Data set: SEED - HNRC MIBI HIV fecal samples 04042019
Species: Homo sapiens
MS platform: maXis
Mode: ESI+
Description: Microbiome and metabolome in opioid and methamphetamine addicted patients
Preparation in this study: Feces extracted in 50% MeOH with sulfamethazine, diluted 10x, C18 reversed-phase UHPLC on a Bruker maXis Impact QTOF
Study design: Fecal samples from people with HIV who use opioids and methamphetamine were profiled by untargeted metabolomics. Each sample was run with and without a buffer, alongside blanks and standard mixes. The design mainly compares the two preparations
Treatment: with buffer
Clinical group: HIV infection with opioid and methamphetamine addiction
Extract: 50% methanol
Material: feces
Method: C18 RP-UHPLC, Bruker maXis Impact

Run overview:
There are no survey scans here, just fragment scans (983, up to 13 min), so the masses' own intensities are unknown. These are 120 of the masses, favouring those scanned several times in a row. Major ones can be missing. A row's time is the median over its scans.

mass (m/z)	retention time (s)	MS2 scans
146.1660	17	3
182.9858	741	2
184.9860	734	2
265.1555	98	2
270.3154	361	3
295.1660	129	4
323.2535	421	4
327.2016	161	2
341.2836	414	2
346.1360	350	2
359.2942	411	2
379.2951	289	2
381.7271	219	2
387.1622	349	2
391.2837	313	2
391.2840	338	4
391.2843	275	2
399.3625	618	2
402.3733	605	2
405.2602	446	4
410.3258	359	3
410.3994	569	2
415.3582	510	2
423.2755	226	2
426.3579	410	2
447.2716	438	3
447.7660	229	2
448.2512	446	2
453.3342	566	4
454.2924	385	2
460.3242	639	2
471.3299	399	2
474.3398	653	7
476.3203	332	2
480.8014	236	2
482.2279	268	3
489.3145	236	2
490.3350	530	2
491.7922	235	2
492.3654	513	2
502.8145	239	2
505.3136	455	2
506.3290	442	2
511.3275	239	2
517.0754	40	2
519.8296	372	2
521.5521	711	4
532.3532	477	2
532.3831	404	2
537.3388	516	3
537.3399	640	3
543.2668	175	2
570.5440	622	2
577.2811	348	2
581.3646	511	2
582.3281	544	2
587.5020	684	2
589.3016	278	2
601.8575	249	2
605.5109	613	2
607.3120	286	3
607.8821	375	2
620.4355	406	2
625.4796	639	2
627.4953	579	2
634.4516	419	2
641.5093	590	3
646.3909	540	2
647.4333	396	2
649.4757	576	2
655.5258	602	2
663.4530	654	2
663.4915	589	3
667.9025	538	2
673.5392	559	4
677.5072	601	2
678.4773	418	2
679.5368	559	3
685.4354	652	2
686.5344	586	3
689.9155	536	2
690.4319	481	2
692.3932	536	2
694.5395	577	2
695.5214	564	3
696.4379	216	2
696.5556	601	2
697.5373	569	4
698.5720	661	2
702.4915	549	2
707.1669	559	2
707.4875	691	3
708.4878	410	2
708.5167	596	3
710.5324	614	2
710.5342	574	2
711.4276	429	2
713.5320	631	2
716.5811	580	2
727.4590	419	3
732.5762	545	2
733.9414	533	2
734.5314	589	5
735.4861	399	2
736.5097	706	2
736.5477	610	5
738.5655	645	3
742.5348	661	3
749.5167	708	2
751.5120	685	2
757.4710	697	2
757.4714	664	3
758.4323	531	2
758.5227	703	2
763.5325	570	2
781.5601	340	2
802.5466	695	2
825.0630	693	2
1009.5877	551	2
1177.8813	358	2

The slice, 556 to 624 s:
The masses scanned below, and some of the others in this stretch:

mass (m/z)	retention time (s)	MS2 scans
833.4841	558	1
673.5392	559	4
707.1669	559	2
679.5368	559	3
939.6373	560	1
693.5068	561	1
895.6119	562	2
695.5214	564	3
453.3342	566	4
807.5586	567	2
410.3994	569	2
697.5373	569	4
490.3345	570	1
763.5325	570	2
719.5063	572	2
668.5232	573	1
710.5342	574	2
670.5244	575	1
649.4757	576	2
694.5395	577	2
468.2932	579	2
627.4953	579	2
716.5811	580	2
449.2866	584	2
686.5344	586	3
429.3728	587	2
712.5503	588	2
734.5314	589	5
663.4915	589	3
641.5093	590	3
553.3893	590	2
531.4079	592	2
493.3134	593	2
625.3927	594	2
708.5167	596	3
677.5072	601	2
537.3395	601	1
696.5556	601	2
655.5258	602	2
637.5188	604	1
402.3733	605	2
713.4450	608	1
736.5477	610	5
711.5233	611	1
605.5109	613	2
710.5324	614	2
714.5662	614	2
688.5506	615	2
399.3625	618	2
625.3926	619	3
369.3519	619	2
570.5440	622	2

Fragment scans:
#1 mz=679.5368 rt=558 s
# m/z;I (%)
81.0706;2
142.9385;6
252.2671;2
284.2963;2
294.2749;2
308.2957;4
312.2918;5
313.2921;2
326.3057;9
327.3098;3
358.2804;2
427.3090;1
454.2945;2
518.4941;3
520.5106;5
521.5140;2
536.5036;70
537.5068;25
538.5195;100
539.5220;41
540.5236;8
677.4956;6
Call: [M+H]+ of PE-Cer 34:0;O3, C36H75N2O7P.
Peaks: 308.2957 C20H38NO+; 312.2918 C19H38NO2+; 326.3057 C20H40NO2+; 520.5106 C34H66NO2+; 536.5036 C34H66NO3+; 538.5195 C34H68NO3+

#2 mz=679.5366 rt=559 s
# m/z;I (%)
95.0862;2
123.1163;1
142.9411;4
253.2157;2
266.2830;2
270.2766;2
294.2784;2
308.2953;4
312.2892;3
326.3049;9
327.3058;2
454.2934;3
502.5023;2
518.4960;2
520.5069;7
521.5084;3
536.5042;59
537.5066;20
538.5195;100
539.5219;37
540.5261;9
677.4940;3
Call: [M+H]+ of PE-Cer 34:0;O3, C36H75N2O7P.
Peaks: 326.3049 C20H40NO2+; 536.5042 C34H66NO3+; 538.5195 C34H68NO3+

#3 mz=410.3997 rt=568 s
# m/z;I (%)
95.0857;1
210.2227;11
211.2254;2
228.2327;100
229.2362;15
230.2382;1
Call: The ion is C26H52NO2+. Likely class: Fatty Acyls.
Peaks: 210.2227 C14H28N+; 228.2327 C14H30NO+

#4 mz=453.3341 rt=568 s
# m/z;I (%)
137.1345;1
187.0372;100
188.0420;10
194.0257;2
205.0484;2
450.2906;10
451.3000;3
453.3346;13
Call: Tentative composition C28H46NaO3+.
Peaks: 187.0372 C9H8NaO3+; 453.3346 C28H46NaO3+ precursor
Ranked candidates for C28H46O3 [M+Na]+: Cc1c(O)cc2c(c1C=O)OC(C)(CCCC(C)CCCC(C)CCCC(C)C)CC2: 0.11; Cc1cc(O)c(C=O)c2c1OC(C)(CCCC(C)CCCC(C)CCCC(C)C)CC2: 0.10; CC(=O)c1c(O)ccc2c1OC(C)(CCCC(C)CCCC(C)CCCC(C)C)CC2: 0.06; CC(=O)c1cc2c(cc1O)OC(C)(CCCC(C)CCCC(C)CCCC(C)C)CC2: 0.04; not listed: 0.69

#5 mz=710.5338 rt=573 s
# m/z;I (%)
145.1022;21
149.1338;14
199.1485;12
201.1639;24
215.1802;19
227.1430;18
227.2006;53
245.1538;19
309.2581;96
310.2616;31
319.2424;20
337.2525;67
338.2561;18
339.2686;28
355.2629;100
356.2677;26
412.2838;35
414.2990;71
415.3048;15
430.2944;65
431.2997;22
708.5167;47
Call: Ion C44H72NO6+, likely [M+H]+ of C44H71NO6; structure open. Likely class: Steroids and steroid derivatives.
Peaks: 145.1022 C11H13+; 149.1338 C11H17+; 199.1485 C15H19+; 201.1639 C15H21+; 215.1802 C16H23+; 227.1430 C16H19O+; 227.2006 C14H27O2+; 245.1538 C16H21O2+; 309.2581 C23H33+; 319.2424 C24H31+; 337.2525 C24H33O+; 339.2686 C24H35O+; 355.2629 C24H35O2+; 412.2838 C23H40O6+•; 430.2944 C26H40NO4+
Ranked candidates for C44H71NO6 [M+H]+: CCCCCC=CCC=CCCCCCCCC(=O)OC1CCC2(C)C(CCC3C2CC(=O)C2(C)C(C(C)CCC(=O)NCC(=O)O)CCC32)C1 (in silico): 0.21; not listed: 0.79

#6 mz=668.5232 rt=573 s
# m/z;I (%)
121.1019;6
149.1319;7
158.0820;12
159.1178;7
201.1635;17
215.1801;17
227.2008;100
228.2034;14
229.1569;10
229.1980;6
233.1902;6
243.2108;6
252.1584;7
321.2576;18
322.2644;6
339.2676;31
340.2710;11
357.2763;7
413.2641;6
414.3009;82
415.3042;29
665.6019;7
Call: By mass alone: 159.1178 C12H15+, 158.0820 C7H12NO3+, 121.1019 C9H13+.

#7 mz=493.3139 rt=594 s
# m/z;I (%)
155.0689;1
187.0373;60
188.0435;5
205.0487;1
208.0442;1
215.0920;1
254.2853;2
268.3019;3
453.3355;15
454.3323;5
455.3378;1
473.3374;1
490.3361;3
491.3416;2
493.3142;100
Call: [M+Na]+ of C26H46O7; best candidate, uncertain: CC(C)(C)CC(C)(C)c1ccc(OCCOCCOCCOCCOCCOCCO)cc1. This ion alone may not settle the call.

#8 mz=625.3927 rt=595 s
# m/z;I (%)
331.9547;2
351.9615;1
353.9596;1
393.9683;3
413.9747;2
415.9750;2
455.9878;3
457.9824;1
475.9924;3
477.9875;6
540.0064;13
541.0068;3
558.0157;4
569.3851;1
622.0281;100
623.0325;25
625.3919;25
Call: The ion is C32H58NaO10+. This ion alone may not settle the call. Much of the strong signal is not assigned to this ion.

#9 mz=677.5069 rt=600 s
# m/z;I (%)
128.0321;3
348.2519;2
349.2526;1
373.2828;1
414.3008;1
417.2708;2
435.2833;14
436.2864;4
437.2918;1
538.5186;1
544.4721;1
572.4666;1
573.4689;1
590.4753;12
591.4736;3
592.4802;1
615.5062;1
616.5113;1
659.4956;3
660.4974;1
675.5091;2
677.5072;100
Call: Ion C37H70N2NaO7+, likely [M+Na]+ of C37H70N2O7; structure open. Likely class: Carboxylic acids and derivatives.
Peaks: 128.0321 C3H7NNaO3+; 348.2519 C19H35NNaO3+; 373.2828 C21H38N2NaO2+; 414.3008 C24H41NNaO3+; 435.2833 C22H40N2NaO5+; 538.5186 C34H68NO3+; 590.4753 C34H65NNaO5+; 615.5062 C36H68N2NaO4+; 677.5072 C37H70N2NaO7+ precursor
Ranked candidates for C37H70N2O7 [M+Na]+: CC(C)CCCCCCCCCCCC(=O)OC(CCCCCCCCCCCC(C)C)CC(=O)NCC(=O)NC(CO)C(=O)O: 0.48; NAGlySer 15:0/17:0, CCCCCCCCCCCCCCC(=O)OC(CCCCCCCC)CCCCCCCC(=O)NCC(=O)NC(CO)C(=O)O: 0.07; CCCC(C)CCCCCCCCCC(CC(=O)NCC(=O)NC(CO)C(=O)O)OC(=O)CCCCCCCCCCCC(C)C: 0.05; not listed: 0.40

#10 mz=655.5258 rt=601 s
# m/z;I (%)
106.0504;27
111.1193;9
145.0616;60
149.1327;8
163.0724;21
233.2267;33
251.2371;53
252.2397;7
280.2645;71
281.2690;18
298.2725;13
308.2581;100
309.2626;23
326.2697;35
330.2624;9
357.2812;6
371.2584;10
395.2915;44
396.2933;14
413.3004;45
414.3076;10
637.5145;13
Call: Comes out with scan 9, and together they fit one molecule, C37H70N2O7, as [M+Na]+ there and [M+H]+ here. That would make the ion C37H71N2O7+.
Peaks: 106.0504 C3H8NO3+; 145.0616 C5H9N2O3+; 149.1327 C11H17+; 163.0724 C5H11N2O4+; 233.2267 C17H29+; 251.2371 C17H31O+; 280.2645 C18H34NO+; 308.2581 C19H34NO2+; 326.2697 C19H36NO3+; 357.2812 C24H37O2+; 395.2915 C22H39N2O4+; 413.3004 C22H41N2O5+; 637.5145 C37H69N2O6+
Ranked candidates for C37H70N2O7 [M+H]+: CC(C)CCCCCCCCCCCC(=O)OC(CCCCCCCCCCCC(C)C)CC(=O)NCC(=O)NC(CO)C(=O)O: 0.49; NAGlySer 15:0/17:0, CCCCCCCCCCCCCCC(=O)OC(CCCCCCCC)CCCCCCCC(=O)NCC(=O)NC(CO)C(=O)O: 0.05; not listed: 0.46

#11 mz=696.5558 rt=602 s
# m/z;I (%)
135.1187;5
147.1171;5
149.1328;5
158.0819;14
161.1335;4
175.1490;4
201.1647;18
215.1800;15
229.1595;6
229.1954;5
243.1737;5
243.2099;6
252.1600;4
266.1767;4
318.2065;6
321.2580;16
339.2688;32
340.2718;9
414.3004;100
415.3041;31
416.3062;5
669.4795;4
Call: Tentative composition C44H74NO5+.
Peaks: 147.1171 C11H15+; 149.1328 C11H17+; 158.0819 C7H12NO3+; 161.1335 C12H17+; 175.1490 C13H19+; 201.1647 C15H21+; 215.1800 C16H23+; 229.1595 C16H21O+; 229.1954 C17H25+; 318.2065 C19H28NO3+; 321.2580 C24H33+; 339.2688 C24H35O+; 414.3004 C26H40NO3+

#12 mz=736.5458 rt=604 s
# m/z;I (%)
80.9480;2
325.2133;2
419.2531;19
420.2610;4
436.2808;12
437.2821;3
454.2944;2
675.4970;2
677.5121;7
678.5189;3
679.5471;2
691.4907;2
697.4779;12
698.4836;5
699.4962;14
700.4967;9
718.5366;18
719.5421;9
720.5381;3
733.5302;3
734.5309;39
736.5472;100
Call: Tentative composition C44H75NNaO6+. A better scan would help confirm this.

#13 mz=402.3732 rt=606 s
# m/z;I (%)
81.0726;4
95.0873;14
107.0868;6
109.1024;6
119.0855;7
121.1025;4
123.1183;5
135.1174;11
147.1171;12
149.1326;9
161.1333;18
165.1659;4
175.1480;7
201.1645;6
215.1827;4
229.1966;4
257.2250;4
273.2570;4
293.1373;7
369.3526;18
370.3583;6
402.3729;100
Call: Ion C27H48NO+, likely [M+H]+ of C27H47NO; structure open.

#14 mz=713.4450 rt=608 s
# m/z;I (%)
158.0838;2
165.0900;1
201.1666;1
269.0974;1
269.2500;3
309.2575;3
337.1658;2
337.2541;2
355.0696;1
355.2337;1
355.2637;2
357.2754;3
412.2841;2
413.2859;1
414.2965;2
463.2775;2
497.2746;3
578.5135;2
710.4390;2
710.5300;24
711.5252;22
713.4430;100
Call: Tentative composition C36H66NaO12+. This ion alone may not settle the call.

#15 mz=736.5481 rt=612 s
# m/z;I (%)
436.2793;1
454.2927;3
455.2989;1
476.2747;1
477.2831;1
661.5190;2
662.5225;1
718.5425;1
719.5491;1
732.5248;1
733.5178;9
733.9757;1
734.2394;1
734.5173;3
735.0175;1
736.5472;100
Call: Ion C44H75NNaO6+, likely [M+Na]+ of C44H75NO6; structure open.

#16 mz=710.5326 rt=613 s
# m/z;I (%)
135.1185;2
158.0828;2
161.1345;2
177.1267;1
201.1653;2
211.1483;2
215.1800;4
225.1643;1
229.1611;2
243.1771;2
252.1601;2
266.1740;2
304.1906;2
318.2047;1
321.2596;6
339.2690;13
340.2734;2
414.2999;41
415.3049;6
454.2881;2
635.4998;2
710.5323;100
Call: Ion C42H73NNaO6+, likely [M+Na]+ of C42H73NO6; structure open. Likely class: Steroids and steroid derivatives. This ion alone may not settle the call.
Peaks: 201.1653 C15H21+; 211.1483 C16H19+; 215.1800 C16H23+; 252.1601 C14H22NO3+; 266.1740 C13H25NNaO3+; 321.2596 C24H33+; 339.2690 C24H35O+; 635.4998 C40H68NaO4+; 710.5323 C42H73NNaO6+ precursor

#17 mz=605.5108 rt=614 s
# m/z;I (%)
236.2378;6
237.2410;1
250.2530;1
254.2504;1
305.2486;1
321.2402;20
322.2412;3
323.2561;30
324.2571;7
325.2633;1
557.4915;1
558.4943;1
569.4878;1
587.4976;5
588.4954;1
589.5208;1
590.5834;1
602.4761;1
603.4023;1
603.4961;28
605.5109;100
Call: Ion C36H70NaO5+, likely [M+Na]+ of C36H70O5; structure open. This ion alone may not settle the call.
Peaks: 321.2402 C18H34NaO3+; 323.2561 C18H36NaO3+; 605.5109 C36H70NaO5+ precursor

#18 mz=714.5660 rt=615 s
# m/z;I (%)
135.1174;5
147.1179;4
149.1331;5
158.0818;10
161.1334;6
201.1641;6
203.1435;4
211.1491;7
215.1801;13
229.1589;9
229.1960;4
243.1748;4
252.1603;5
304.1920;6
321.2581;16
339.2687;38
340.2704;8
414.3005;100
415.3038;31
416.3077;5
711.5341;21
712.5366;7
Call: Comes out with scan 15, and the two masses fit one molecule, C44H75NO6, as [M+Na]+ there and [M+H]+ here. That would make the ion C44H76NO6+.
Peaks: 135.1174 C10H15+; 147.1179 C11H15+; 149.1331 C11H17+; 158.0818 C7H12NO3+; 161.1334 C12H17+; 201.1641 C15H21+; 203.1435 C14H19O+; 211.1491 C16H19+; 215.1801 C16H23+; 229.1589 C16H21O+; 229.1960 C17H25+; 243.1748 C17H23O+; 252.1603 C14H22NO3+; 304.1920 C18H26NO3+; 321.2581 C24H33+; 339.2687 C24H35O+; 414.3005 C26H40NO3+
Ranked candidates for C44H75NO6 [M+H]+: CCCCCCCCC=CCCCCCCCC(=O)OC1CCC2(C)C(CCC3C2CC(O)C2(C)C(C(C)CCC(=O)NCC(=O)O)CCC32)C1 (in silico): 0.14; not listed: 0.86

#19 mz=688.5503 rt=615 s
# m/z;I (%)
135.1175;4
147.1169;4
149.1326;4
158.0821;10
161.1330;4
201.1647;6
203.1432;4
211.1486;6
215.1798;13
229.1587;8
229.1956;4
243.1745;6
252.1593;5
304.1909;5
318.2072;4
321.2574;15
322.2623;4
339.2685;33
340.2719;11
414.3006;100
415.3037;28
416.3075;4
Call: Appears at about the same time as scan 16, and the two masses fit one molecule, C42H73NO6, as [M+Na]+ there and [M+H]+ here. The ion is then C42H74NO6+.
Peaks: 149.1326 C11H17+; 158.0821 C7H12NO3+; 161.1330 C12H17+; 201.1647 C15H21+; 211.1486 C16H19+; 215.1798 C16H23+; 229.1587 C16H21O+; 243.1745 C17H23O+; 252.1593 C14H22NO3+; 304.1909 C18H26NO3+; 318.2072 C19H28NO3+; 321.2574 C24H33+; 339.2685 C24H35O+; 414.3006 C26H40NO3+
Ranked candidates for C42H73NO6 [M+H]+: CCCCCCCCCCCCCCCC(=O)OC1CCC2(C)C(CCC3C2CC(O)C2(C)C(C(C)CCC(=O)NCC(=O)O)CCC32)C1: 0.45; not listed: 0.55

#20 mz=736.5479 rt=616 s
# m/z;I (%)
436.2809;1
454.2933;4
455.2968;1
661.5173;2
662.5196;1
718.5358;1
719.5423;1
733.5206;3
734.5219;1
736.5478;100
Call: Ion C44H75NNaO6+, likely [M+Na]+ of C44H75NO6; structure open.

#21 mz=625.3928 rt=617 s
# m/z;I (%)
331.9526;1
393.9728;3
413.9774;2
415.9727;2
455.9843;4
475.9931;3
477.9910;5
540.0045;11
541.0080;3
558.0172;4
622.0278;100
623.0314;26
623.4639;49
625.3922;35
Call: Tentative composition C32H58NaO10+. This ion alone may not settle the call. Much of the strong signal is not assigned to this ion.

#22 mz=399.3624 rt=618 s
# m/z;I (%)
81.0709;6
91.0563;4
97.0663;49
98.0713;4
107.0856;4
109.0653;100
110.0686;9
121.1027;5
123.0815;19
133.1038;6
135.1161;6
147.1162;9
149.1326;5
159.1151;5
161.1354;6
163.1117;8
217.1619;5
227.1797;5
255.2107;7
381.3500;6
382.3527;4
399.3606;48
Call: Ion C28H47O+, likely [M+H]+ of C28H46O; structure open. Likely class: Steroids and steroid derivatives. A better scan would help confirm this.
Peaks: 81.0709 C6H9+; 107.0856 C8H11+; 109.0653 C7H9O+; 123.0815 C8H11O+; 149.1326 C11H17+; 163.1117 C11H15O+; 227.1797 C17H23+; 255.2107 C19H27+; 399.3606 C28H47O+ precursor
Ranked candidates for C28H46O [M+H]+: campest-4-en-3-one, CC(C)C(C)CCC(C)C1CCC2C3CCC4=CC(=O)CCC4(C)C3CCC12C: 0.43; CCC(C)CCCC(C)C1CCC2C3CCC4=CC(=O)CCC4(C)C3CCC12C: 0.09; CCC(CCCC1CCC2C3CCC4=CC(=O)CCC4(C)C3CCC12C)C(C)C: 0.04; CC(C)CCCC(C)C1CCC2C3C(C)CC4=CC(=O)CCC4(C)C3CCC12C: 0.04; CC(C)CCCC(C)C1CCC2C3CC(C)C4=CC(=O)CCC4(C)C3CCC12C: 0.04; not listed: 0.36

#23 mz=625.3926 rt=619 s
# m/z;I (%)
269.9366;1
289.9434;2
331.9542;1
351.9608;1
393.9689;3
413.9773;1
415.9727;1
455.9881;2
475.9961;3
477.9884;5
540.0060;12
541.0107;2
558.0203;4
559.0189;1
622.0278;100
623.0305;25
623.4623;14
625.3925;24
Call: Tentative composition C32H58NaO10+. This ion alone may not settle the call. Much of the strong signal is not assigned to this ion.

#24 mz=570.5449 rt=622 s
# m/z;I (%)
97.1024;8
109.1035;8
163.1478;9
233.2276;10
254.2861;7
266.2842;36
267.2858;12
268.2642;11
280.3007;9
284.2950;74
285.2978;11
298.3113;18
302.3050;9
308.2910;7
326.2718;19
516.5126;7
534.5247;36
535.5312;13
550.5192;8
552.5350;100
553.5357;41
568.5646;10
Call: Tentatively the lipid Cer 35:0;O3 (C35H71NO4, [M+H]+).
Peaks: 97.1024 C7H13+; 163.1478 C12H19+; 233.2276 C17H29+; 254.2861 C17H36N+; 266.2842 C18H36N+; 268.2642 C17H34NO+; 280.3007 C19H38N+; 284.2950 C18H38NO+; 298.3113 C19H40NO+; 302.3050 C18H40NO2+; 534.5247 C35H68NO2+; 552.5350 C35H70NO3+

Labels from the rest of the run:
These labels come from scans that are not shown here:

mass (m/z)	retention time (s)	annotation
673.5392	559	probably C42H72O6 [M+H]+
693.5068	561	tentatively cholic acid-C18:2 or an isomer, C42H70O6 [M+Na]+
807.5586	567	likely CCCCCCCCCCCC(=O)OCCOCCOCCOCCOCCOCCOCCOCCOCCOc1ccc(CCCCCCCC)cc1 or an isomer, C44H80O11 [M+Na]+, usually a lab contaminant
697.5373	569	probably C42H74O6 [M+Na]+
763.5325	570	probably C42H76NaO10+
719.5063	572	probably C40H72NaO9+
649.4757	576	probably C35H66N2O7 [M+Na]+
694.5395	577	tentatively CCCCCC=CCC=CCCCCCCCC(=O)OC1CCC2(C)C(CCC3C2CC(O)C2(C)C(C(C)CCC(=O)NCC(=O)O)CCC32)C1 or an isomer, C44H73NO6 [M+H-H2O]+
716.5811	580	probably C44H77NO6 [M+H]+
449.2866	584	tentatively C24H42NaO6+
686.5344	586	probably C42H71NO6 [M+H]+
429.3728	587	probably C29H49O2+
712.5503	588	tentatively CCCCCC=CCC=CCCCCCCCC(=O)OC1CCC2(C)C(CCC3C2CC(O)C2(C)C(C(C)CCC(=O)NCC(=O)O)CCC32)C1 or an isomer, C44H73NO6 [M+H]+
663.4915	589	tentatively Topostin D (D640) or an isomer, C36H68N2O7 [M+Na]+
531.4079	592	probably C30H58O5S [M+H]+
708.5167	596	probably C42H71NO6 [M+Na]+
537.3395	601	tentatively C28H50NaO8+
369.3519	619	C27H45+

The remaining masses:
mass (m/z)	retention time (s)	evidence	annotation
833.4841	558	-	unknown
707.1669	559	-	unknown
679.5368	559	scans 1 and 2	PE-Cer 34:0;O3, C36H75N2O7P [M+H]+
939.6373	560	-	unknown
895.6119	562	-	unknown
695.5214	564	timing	probably [M+Na]+ of the molecule that gives 673.5392 (C42H72O6)
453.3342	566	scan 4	tentatively C28H46NaO3+
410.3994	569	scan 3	C26H52NO2+
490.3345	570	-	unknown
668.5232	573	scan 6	unknown
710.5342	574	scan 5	probably C44H71NO6 [M+H]+
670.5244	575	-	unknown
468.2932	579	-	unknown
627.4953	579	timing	probably [M+H]+ of the molecule that gives 649.4757 (C35H66N2O7)
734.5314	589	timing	probably [M+Na]+ of the molecule that gives 712.5503 (C44H73NO6)
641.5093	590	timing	probably [M+H]+ of the molecule that gives 663.4915 (tentatively Topostin D (D640) or an isomer)
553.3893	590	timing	probably [M+Na]+ of the molecule that gives 531.4079 (C30H58O5S)
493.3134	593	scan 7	tentatively CC(C)(C)CC(C)(C)c1ccc(OCCOCCOCCOCCOCCOCCO)cc1, C26H46O7 [M+Na]+, usually a lab contaminant
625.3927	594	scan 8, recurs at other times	probably C32H58NaO10+ (the spectrum may be mixed) (perhaps background, or a peak's tail)
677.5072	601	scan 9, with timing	probably [M+Na]+ of the molecule that gives 655.5258 (C37H70N2O7)
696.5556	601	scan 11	tentatively C44H74NO5+
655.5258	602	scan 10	probably C37H70N2O7 [M+H]+
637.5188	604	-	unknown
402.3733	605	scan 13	probably C27H47NO [M+H]+
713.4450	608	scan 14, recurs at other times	tentatively C36H66NaO12+ (perhaps background, or a peak's tail)
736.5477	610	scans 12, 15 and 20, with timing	probably [M+Na]+ of the molecule that gives 714.5662 (C44H75NO6)
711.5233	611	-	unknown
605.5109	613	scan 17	probably C36H70O5 [M+Na]+
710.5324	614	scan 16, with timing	probably [M+Na]+ of the molecule that gives 688.5506 (C42H73NO6)
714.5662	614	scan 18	probably C44H75NO6 [M+H]+
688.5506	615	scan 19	probably C42H73NO6 [M+H]+
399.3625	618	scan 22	probably C28H46O [M+H]+
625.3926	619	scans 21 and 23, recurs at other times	tentatively C32H58NaO10+ (the spectrum may be mixed) (perhaps background, or a peak's tail)
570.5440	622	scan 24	tentatively Cer 35:0;O3, C35H71NO4 [M+H]+

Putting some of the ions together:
- At 559 s, 2 masses probably come from one molecule, C42H72O6: 673.5392 [M+H]+ and 695.5214 [M+Na]+.
- At 576 s, 2 masses probably come from one molecule, C35H66N2O7: 649.4757 [M+Na]+ and 627.4953 [M+H]+.
- At 588 s, 2 masses probably come from one molecule, tentatively CCCCCC=CCC=CCCCCCCCC(=O)OC1CCC2(C)C(CCC3C2CC(O)C2(C)C(C(C)CCC(=O)NCC(=O)O)CCC32)C1 or an isomer (C44H73NO6): 712.5503 [M+H]+ and 734.5314 [M+Na]+.
- At 589 s, 2 masses probably come from one molecule, tentatively Topostin D (D640) or an isomer (C36H68N2O7): 663.4915 [M+Na]+ and 641.5093 [M+H]+.
- At 592 s, 2 masses probably come from one molecule, C30H58O5S: 531.4079 [M+H]+ and 553.3893 [M+Na]+.
- At 602 s, 2 masses probably come from one molecule, C37H70N2O7: 655.5258 [M+H]+ and 677.5072 [M+Na]+.
- At 614 s, 2 masses probably come from one molecule, C44H75NO6: 714.5662 [M+H]+ and 736.5477 [M+Na]+.
- At 615 s, 2 masses probably come from one molecule, C42H73NO6: 688.5506 [M+H]+ and 710.5324 [M+Na]+.